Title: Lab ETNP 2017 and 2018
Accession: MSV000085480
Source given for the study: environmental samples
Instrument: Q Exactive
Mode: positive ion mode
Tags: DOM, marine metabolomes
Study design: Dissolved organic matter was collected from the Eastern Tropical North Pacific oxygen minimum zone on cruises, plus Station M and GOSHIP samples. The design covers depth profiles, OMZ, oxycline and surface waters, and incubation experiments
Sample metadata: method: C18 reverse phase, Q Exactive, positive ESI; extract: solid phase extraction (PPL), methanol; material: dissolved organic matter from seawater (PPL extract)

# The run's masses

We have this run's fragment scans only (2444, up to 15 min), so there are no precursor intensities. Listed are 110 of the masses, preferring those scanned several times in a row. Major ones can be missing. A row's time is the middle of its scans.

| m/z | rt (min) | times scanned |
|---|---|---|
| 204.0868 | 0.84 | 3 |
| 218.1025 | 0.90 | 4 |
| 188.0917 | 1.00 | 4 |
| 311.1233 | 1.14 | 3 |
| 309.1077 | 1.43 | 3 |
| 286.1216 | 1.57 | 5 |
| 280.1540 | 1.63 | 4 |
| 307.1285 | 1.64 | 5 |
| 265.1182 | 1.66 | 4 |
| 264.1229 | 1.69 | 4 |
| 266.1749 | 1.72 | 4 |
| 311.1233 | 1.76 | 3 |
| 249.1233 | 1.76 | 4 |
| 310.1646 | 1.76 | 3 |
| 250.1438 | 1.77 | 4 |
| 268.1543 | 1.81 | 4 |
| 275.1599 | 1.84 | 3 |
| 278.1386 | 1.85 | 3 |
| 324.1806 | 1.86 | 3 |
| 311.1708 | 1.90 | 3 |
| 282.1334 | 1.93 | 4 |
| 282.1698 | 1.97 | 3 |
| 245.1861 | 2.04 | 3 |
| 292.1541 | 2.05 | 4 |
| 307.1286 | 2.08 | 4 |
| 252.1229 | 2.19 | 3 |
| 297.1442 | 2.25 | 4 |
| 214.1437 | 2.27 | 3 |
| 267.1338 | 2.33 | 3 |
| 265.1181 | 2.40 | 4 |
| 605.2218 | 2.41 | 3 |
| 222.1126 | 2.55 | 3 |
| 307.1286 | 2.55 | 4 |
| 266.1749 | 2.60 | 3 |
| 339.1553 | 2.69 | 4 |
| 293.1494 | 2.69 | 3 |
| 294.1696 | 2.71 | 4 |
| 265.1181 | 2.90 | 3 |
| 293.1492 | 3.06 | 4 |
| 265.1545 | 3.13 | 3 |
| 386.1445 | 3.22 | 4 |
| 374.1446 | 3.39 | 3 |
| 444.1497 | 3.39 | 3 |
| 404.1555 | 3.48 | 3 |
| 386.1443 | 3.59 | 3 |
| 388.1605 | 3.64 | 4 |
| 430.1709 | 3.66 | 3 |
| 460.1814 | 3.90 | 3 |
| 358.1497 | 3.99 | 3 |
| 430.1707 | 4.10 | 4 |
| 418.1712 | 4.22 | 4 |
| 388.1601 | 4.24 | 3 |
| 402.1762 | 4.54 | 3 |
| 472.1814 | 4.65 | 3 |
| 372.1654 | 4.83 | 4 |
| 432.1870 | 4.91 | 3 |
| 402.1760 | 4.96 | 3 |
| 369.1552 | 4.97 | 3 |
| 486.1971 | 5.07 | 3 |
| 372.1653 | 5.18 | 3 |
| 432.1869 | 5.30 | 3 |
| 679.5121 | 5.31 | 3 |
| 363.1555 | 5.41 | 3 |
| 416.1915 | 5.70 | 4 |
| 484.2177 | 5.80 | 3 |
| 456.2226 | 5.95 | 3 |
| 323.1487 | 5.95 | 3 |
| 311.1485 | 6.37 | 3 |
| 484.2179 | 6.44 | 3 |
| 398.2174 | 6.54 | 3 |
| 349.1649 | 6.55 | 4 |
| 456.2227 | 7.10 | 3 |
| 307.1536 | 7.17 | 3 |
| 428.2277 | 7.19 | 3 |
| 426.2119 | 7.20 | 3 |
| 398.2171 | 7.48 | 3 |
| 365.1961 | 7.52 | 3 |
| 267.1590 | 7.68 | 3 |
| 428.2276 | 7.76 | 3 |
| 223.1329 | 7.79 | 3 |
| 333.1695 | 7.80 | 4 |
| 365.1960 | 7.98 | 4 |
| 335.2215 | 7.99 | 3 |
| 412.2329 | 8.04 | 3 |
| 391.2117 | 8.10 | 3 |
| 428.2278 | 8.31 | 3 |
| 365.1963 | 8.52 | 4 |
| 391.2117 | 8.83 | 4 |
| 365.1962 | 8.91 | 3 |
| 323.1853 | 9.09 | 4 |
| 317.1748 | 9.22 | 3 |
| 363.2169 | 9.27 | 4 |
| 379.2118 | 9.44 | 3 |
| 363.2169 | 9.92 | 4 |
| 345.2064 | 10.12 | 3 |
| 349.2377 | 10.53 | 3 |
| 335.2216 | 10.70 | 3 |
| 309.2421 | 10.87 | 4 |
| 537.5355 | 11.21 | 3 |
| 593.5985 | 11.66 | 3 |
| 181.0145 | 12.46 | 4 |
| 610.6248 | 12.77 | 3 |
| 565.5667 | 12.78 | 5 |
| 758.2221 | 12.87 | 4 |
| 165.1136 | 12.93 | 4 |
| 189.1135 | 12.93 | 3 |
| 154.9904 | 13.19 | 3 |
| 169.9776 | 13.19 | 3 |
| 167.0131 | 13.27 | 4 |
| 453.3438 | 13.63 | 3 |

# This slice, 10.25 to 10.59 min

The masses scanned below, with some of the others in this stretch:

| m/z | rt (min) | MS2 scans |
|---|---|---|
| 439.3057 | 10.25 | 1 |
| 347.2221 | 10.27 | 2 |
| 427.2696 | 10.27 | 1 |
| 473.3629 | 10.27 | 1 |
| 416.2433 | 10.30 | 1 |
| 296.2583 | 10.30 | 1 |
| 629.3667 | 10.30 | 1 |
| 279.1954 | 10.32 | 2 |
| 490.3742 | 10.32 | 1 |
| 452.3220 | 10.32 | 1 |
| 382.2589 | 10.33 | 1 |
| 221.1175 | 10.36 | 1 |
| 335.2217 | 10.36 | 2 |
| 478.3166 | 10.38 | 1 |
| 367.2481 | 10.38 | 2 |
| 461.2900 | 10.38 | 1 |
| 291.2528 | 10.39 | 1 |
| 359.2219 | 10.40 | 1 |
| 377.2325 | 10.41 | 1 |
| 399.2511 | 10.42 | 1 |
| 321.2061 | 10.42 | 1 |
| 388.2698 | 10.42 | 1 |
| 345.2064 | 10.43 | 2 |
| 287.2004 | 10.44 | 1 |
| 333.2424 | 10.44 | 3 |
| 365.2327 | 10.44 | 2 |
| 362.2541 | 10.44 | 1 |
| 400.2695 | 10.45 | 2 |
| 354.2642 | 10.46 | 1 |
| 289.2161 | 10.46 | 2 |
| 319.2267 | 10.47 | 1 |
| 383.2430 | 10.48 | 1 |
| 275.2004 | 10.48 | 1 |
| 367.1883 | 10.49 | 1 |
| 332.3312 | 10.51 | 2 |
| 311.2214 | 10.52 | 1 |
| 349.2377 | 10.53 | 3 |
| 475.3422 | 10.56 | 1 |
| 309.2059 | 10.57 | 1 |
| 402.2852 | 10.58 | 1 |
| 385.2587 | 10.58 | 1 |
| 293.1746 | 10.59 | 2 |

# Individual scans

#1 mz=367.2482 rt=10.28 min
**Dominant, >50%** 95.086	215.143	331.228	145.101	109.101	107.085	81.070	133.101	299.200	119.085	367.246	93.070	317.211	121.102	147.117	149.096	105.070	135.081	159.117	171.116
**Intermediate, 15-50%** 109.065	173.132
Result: Likely formula C21H34O5 ([M+H]+, ion C21H35O5+).
Peak formulas, by exact mass: 81.070: C6H9+; 93.070: C7H9+; 95.086: C7H11+; 105.070: C8H9+; 107.085: C8H11+; 109.065: C7H9O+; 109.101: C8H13+; 119.085: C9H11+; 121.102: C9H13+; 147.117: C11H15+; 149.096: C10H13O+; 159.117: C12H15+; 171.116: C13H15+; 173.132: C13H17+; 299.200: C20H27O2+; 317.211: C20H29O3+; 331.228: C21H31O3+; 367.246: C21H35O5+ precursor

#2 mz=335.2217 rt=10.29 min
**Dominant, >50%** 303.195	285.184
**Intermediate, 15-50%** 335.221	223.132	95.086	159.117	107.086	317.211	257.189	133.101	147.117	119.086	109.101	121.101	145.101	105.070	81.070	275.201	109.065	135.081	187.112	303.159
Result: The ion is C20H31O4+.
Peak formulas, by exact mass: 81.070: C6H9+; 95.086: C7H11+; 105.070: C8H9+; 107.086: C8H11+; 109.065: C7H9O+; 109.101: C8H13+; 119.086: C9H11+; 121.101: C9H13+; 147.117: C11H15+; 159.117: C12H15+; 187.112: C13H15O+; 223.132: C13H19O3+; 257.189: C18H25O+; 275.201: C18H27O2+; 285.184: C19H25O2+; 303.195: C19H27O3+; 317.211: C20H29O3+; 335.221: C20H31O4+ precursor

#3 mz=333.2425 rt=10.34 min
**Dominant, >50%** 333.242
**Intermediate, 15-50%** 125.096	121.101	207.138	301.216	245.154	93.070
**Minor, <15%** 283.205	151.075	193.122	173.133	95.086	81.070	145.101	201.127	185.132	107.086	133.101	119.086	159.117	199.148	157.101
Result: The ion is C21H33O3+.
Peak formulas, by exact mass: 81.070: C6H9+; 93.070: C7H9+; 95.086: C7H11+; 107.086: C8H11+; 119.086: C9H11+; 121.101: C9H13+; 125.096: C8H13O+; 151.075: C9H11O2+; 159.117: C12H15+; 173.133: C13H17+; 185.132: C14H17+; 193.122: C12H17O2+; 199.148: C15H19+; 201.127: C14H17O+; 207.138: C13H19O2+; 245.154: C16H21O2+; 283.205: C20H27O+; 301.216: C20H29O2+; 333.242: C21H33O3+ precursor

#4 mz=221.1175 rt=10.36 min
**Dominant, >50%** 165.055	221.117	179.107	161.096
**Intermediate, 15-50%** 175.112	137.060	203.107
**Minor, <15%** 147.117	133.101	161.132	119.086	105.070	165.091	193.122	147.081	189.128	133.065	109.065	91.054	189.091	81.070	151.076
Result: Likely formula C13H16O3 ([M+H]+, ion C13H17O3+).
Ranked candidates for C13H16O3 [M+H]+: CC(=O)C=CC12OC1(C)C=CC(=O)C2(C)C, p=29%; 7-tert-butyl-1-oxaspiro[4.5]deca-6,9-diene-2,8-dione, CC(C)(C)C1=CC2(C=CC1=O)CCC(=O)O2, p=5%; none of these, p=66%
Peak formulas, by exact mass: 105.070: C8H9+; 119.086: C9H11+; 137.060: C8H9O2+; 147.081: C10H11O+; 147.117: C11H15+; 161.096: C11H13O+; 165.055: C9H9O3+; 165.091: C10H13O2+; 175.112: C12H15O+; 179.107: C11H15O2+; 193.122: C12H17O2+; 203.107: C13H15O2+; 221.117: C13H17O3+ precursor

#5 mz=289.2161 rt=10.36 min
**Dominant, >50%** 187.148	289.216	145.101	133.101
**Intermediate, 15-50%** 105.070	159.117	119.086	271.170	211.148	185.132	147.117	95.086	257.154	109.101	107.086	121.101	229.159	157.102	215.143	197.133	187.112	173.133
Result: The ion is C19H29O2+.
Peak formulas, by exact mass: 95.086: C7H11+; 105.070: C8H9+; 107.086: C8H11+; 109.101: C8H13+; 119.086: C9H11+; 121.101: C9H13+; 147.117: C11H15+; 159.117: C12H15+; 173.133: C13H17+; 185.132: C14H17+; 187.112: C13H15O+; 187.148: C14H19+; 211.148: C16H19+; 215.143: C15H19O+; 229.159: C16H21O+; 289.216: C19H29O2+ precursor

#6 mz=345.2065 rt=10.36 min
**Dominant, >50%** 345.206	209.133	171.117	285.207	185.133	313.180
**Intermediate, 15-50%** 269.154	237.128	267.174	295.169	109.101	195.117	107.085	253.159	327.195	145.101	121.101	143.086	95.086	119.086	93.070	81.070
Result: The ion is C21H29O4+.
Peak formulas, by exact mass: 81.070: C6H9+; 93.070: C7H9+; 95.086: C7H11+; 107.085: C8H11+; 109.101: C8H13+; 119.086: C9H11+; 121.101: C9H13+; 143.086: C11H11+; 171.117: C13H15+; 185.133: C14H17+; 195.117: C15H15+; 209.133: C16H17+; 253.159: C18H21O+; 267.174: C19H23O+; 269.154: C18H21O2+; 295.169: C20H23O2+; 313.180: C20H25O3+; 327.195: C21H27O3+; 345.206: C21H29O4+ precursor

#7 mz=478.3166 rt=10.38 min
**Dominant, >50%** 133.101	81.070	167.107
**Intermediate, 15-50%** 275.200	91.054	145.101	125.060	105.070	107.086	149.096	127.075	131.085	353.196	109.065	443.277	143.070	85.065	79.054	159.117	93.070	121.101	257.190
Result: The ion is C27H44NO6+.
Peak formulas, by exact mass: 79.054: C6H7+; 81.070: C6H9+; 85.065: C5H9O+; 91.054: C7H7+; 93.070: C7H9+; 105.070: C8H9+; 107.086: C8H11+; 109.065: C7H9O+; 121.101: C9H13+; 125.060: C7H9O2+; 127.075: C7H11O2+; 131.085: C10H11+; 143.070: C7H11O3+; 149.096: C10H13O+; 159.117: C12H15+; 167.107: C10H15O2+; 257.190: C18H25O+; 275.200: C18H27O2+; 353.196: C19H29O6+

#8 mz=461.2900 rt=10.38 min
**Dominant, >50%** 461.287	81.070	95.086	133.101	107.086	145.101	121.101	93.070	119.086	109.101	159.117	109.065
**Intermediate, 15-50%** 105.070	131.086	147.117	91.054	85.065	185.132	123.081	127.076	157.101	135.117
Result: Ranked ion formulas (unconfirmed): C27H41O6+, score 0.88. Assuming C27H41O6+: assigned product ions: 185.132 C14H17+, 159.117 C12H15+, 147.117 C11H15+, 135.117 C10H15+, 131.086 C10H11+, 127.076 C7H11O2+, 123.081 C8H11O+, 121.101 C9H13+, 119.086 C9H11+, 109.101 C8H13+, 109.065 C7H9O+, 107.086 C8H11+, 105.070 C8H9+, 95.086 C7H11+, 93.070 C7H9+, 91.054 C7H7+, 85.065 C5H9O+, 81.070 C6H9+.

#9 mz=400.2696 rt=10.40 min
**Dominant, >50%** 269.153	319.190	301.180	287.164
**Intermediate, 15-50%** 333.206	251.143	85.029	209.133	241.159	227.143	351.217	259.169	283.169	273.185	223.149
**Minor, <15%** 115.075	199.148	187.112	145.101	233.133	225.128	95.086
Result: Likely formula C21H34O6 ([M+NH4]+, ion C21H38NO6+).
Peak formulas, by exact mass: 85.029: C4H5O2+; 95.086: C7H11+; 115.075: C6H11O2+; 187.112: C13H15O+; 199.148: C15H19+; 209.133: C16H17+; 269.153: C18H21O2+; 273.185: C18H25O2+; 283.169: C19H23O2+; 287.164: C18H23O3+; 301.180: C19H25O3+; 319.190: C19H27O4+; 333.206: C20H29O4+; 351.217: C20H31O5+

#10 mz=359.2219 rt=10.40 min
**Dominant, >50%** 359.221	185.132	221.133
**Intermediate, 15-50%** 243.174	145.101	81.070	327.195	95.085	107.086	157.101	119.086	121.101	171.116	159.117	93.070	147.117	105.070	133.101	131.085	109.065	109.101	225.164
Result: The ion is C22H31O4+.
Peak formulas, by exact mass: 81.070: C6H9+; 93.070: C7H9+; 95.085: C7H11+; 105.070: C8H9+; 107.086: C8H11+; 109.065: C7H9O+; 109.101: C8H13+; 119.086: C9H11+; 121.101: C9H13+; 131.085: C10H11+; 147.117: C11H15+; 159.117: C12H15+; 171.116: C13H15+; 185.132: C14H17+; 225.164: C17H21+; 243.174: C17H23O+; 327.195: C21H27O3+; 359.221: C22H31O4+ precursor

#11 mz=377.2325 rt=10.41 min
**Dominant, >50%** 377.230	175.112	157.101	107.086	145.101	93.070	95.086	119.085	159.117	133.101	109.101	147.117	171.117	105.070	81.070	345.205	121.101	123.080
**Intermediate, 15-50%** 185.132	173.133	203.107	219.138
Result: The ion is C22H33O5+.
Peak formulas, by exact mass: 81.070: C6H9+; 93.070: C7H9+; 95.086: C7H11+; 105.070: C8H9+; 107.086: C8H11+; 109.101: C8H13+; 119.085: C9H11+; 121.101: C9H13+; 123.080: C8H11O+; 147.117: C11H15+; 159.117: C12H15+; 171.117: C13H15+; 173.133: C13H17+; 175.112: C12H15O+; 185.132: C14H17+; 203.107: C13H15O2+; 219.138: C14H19O2+; 345.205: C21H29O4+; 377.230: C22H33O5+ precursor

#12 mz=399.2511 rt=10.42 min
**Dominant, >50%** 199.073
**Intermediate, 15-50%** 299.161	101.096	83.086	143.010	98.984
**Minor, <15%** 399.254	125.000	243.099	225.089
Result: Putatively Tri(butoxyethyl)phosphate (C18H39O7P, [M+H]+): CCCCOCCOP(=O)(OCCOCCCC)OCCOCCCC Stereochemistry is not determined.
Peak formulas, by exact mass: 83.086: C6H11+; 98.984: H4O4P+; 101.096: C6H13O+ (piece *CCOCCCC); 125.000: C2H6O4P+; 143.010: C2H8O5P+; 199.073: C6H16O5P+; 225.089: C8H18O5P+; 243.099: C8H20O6P+; 299.161: C12H28O6P+ (piece *OP(=O)(OCCOCCCC)OCCOCCCC); 399.254: C18H40O7P+ precursor

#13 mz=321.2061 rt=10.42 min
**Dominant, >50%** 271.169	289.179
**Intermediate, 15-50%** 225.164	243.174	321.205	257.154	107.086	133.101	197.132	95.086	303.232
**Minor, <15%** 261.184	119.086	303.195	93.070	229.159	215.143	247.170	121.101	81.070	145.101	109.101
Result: The ion is C19H29O4+.
Peak formulas, by exact mass: 81.070: C6H9+; 93.070: C7H9+; 95.086: C7H11+; 107.086: C8H11+; 109.101: C8H13+; 119.086: C9H11+; 121.101: C9H13+; 215.143: C15H19O+; 225.164: C17H21+; 229.159: C16H21O+; 243.174: C17H23O+; 257.154: C17H21O2+; 261.184: C17H25O2+; 271.169: C18H23O2+; 289.179: C18H25O3+; 303.195: C19H27O3+; 321.205: C19H29O4+ precursor

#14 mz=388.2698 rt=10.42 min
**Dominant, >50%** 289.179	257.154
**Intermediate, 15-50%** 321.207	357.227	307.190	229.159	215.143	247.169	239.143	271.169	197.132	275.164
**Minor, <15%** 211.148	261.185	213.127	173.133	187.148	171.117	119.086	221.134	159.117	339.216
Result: Likely formula C20H34O6 ([M+NH4]+, ion C20H38NO6+).
Peak formulas, by exact mass: 119.086: C9H11+; 159.117: C12H15+; 171.117: C13H15+; 173.133: C13H17+; 187.148: C14H19+; 197.132: C15H17+; 211.148: C16H19+; 213.127: C15H17O+; 257.154: C17H21O2+; 261.185: C17H25O2+; 271.169: C18H23O2+; 275.164: C17H23O3+; 289.179: C18H25O3+; 307.190: C18H27O4+; 321.207: C19H29O4+; 339.216: C19H31O5+; 357.227: C19H33O6+

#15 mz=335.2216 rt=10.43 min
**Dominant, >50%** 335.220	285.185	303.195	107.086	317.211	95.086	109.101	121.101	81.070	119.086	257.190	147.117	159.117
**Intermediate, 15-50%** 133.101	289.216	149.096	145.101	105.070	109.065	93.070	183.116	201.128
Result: The ion is C20H31O4+.
Peak formulas, by exact mass: 81.070: C6H9+; 93.070: C7H9+; 95.086: C7H11+; 105.070: C8H9+; 107.086: C8H11+; 109.065: C7H9O+; 109.101: C8H13+; 119.086: C9H11+; 121.101: C9H13+; 147.117: C11H15+; 149.096: C10H13O+; 159.117: C12H15+; 183.116: C14H15+; 201.128: C14H17O+; 257.190: C18H25O+; 285.185: C19H25O2+; 289.216: C19H29O2+; 303.195: C19H27O3+; 317.211: C20H29O3+; 335.220: C20H31O4+ precursor

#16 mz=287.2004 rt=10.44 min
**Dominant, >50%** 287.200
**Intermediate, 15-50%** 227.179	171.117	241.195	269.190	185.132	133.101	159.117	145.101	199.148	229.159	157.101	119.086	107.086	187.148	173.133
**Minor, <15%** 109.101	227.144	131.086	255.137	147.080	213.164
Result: The ion is C19H27O2+.
Peak formulas, by exact mass: 107.086: C8H11+; 109.101: C8H13+; 119.086: C9H11+; 131.086: C10H11+; 147.080: C10H11O+; 159.117: C12H15+; 171.117: C13H15+; 173.133: C13H17+; 185.132: C14H17+; 187.148: C14H19+; 199.148: C15H19+; 213.164: C16H21+; 227.179: C17H23+; 229.159: C16H21O+; 241.195: C18H25+; 269.190: C19H25O+; 287.200: C19H27O2+ precursor

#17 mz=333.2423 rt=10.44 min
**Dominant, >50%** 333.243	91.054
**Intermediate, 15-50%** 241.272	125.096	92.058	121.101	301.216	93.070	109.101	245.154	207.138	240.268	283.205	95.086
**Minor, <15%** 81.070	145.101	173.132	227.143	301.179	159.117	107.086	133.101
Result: The ion is C21H33O3+.
Ranked candidates for C21H32O3 [M+H]+: oxymetholone, CC12CC(=CO)C(=O)CC1CCC1C2CCC2(C)C1CCC2(C)O, p=30%; 5beta-dihydrodeoxycorticosterone, CC12CCC(=O)CC1CCC1C2CCC2(C)C(C(=O)CO)CCC12, p=6%; none of these, p=64%
Peak formulas, by exact mass: 81.070: C6H9+; 91.054: C7H7+; 93.070: C7H9+; 95.086: C7H11+; 107.086: C8H11+; 109.101: C8H13+; 121.101: C9H13+; 125.096: C8H13O+; 159.117: C12H15+; 173.132: C13H17+; 207.138: C13H19O2+; 245.154: C16H21O2+; 283.205: C20H27O+; 301.216: C20H29O2+; 333.243: C21H33O3+ precursor

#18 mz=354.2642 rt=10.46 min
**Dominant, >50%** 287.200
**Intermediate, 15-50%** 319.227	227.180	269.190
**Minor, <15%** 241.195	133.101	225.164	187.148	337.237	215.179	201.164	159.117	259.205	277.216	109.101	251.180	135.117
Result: Likely formula C20H32O4 ([M+NH4]+, ion C20H36NO4+).
Peak formulas, by exact mass: 187.148: C14H19+; 225.164: C17H21+; 227.180: C17H23+; 241.195: C18H25+; 269.190: C19H25O+; 287.200: C19H27O2+; 319.227: C20H31O3+

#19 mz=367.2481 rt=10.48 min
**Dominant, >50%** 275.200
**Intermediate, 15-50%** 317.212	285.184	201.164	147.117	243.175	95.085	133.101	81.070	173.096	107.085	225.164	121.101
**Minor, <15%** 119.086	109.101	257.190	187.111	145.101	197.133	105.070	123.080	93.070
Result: Likely formula C21H34O5 ([M+H]+, ion C21H35O5+).
Peak formulas, by exact mass: 81.070: C6H9+; 93.070: C7H9+; 95.085: C7H11+; 105.070: C8H9+; 107.085: C8H11+; 109.101: C8H13+; 119.086: C9H11+; 121.101: C9H13+; 123.080: C8H11O+; 147.117: C11H15+; 173.096: C12H13O+; 187.111: C13H15O+; 197.133: C15H17+; 201.164: C15H21+; 257.190: C18H25O+; 275.200: C18H27O2+; 285.184: C19H25O2+; 317.212: C20H29O3+

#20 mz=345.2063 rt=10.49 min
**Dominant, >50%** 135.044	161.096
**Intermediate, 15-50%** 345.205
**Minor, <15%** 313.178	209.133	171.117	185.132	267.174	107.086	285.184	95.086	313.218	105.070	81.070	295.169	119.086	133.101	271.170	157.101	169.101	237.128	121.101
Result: The ion is C21H29O4+.
Peak formulas, by exact mass: 81.070: C6H9+; 95.086: C7H11+; 105.070: C8H9+; 107.086: C8H11+; 119.086: C9H11+; 121.101: C9H13+; 135.044: C8H7O2+; 161.096: C11H13O+; 169.101: C13H13+; 171.117: C13H15+; 185.132: C14H17+; 209.133: C16H17+; 267.174: C19H23O+; 271.170: C18H23O2+; 285.184: C19H25O2+; 295.169: C20H23O2+; 345.205: C21H29O4+ precursor

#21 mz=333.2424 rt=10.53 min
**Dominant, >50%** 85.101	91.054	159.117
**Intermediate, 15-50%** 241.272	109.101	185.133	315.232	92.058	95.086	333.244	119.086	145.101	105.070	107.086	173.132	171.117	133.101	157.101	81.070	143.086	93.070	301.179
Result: Ion formula probably C21H33O3+.
Peak formulas, by exact mass: 81.070: C6H9+; 85.101: C6H13+; 91.054: C7H7+; 93.070: C7H9+; 95.086: C7H11+; 105.070: C8H9+; 107.086: C8H11+; 109.101: C8H13+; 119.086: C9H11+; 143.086: C11H11+; 159.117: C12H15+; 171.117: C13H15+; 173.132: C13H17+; 185.133: C14H17+; 315.232: C21H31O2+; 333.244: C21H33O3+ precursor

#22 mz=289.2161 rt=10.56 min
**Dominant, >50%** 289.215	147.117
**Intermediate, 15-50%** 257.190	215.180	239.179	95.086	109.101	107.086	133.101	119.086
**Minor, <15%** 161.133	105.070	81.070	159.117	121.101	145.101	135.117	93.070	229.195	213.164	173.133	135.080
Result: The ion is C19H29O2+.
Peak formulas, by exact mass: 81.070: C6H9+; 93.070: C7H9+; 95.086: C7H11+; 105.070: C8H9+; 107.086: C8H11+; 109.101: C8H13+; 119.086: C9H11+; 121.101: C9H13+; 135.117: C10H15+; 147.117: C11H15+; 159.117: C12H15+; 161.133: C12H17+; 173.133: C13H17+; 213.164: C16H21+; 215.180: C16H23+; 229.195: C17H25+; 239.179: C18H23+; 257.190: C18H25O+; 289.215: C19H29O2+ precursor

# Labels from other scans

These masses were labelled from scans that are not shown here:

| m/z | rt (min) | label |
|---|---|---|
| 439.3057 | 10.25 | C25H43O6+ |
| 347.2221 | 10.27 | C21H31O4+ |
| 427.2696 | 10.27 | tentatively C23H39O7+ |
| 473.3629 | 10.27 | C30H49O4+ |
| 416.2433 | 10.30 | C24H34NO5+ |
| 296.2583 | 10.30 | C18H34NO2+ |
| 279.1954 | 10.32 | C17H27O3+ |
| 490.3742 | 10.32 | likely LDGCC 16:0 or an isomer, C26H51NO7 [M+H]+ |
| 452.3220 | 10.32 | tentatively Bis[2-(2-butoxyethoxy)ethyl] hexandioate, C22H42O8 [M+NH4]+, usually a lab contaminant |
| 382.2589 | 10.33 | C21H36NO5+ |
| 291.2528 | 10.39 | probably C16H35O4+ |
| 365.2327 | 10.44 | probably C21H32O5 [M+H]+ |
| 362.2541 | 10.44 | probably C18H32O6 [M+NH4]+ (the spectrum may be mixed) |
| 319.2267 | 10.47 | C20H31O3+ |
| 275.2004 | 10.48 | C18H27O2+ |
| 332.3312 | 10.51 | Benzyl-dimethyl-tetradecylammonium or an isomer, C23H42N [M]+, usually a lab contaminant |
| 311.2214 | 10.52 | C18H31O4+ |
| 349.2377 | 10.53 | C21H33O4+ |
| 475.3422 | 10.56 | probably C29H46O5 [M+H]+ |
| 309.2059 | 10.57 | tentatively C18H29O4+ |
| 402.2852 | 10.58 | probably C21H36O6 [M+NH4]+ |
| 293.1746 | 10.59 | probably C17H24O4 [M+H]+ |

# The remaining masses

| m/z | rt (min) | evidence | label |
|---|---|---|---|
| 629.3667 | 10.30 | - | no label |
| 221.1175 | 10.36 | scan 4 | probably C13H16O3 [M+H]+ |
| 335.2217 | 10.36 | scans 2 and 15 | C20H31O4+ |
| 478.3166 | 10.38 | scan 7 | C27H44NO6+ |
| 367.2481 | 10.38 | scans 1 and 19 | probably C21H34O5 [M+H]+ |
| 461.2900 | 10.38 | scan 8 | no label |
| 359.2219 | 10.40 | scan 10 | C22H31O4+ |
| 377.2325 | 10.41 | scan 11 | C22H33O5+ |
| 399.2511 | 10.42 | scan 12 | putatively Tri(butoxyethyl)phosphate, C18H39O7P [M+H]+, usually a lab contaminant |
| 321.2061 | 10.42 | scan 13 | C19H29O4+ |
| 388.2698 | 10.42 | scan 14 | probably C20H34O6 [M+NH4]+ |
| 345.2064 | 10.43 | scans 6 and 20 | C21H29O4+ |
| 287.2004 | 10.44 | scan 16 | C19H27O2+ |
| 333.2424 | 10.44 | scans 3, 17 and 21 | C21H33O3+ |
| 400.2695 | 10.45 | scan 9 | probably C21H34O6 [M+NH4]+ |
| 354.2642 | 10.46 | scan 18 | probably C20H32O4 [M+NH4]+ |
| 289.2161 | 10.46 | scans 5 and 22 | C19H29O2+ |
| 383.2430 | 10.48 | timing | probably [M+H]+ of the molecule that gives 400.2695 (C21H34O6) |
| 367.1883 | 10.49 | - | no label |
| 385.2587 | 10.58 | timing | probably [M+H]+ of the molecule that gives 402.2852 (C21H36O6) |

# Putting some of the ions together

- At 10.45 min, 2 masses probably come from one molecule, C21H34O6: 400.2695 [M+NH4]+ and 383.2430 [M+H]+.
- At 10.58 min, 2 masses probably come from one molecule, C21H36O6: 402.2852 [M+NH4]+ and 385.2587 [M+H]+.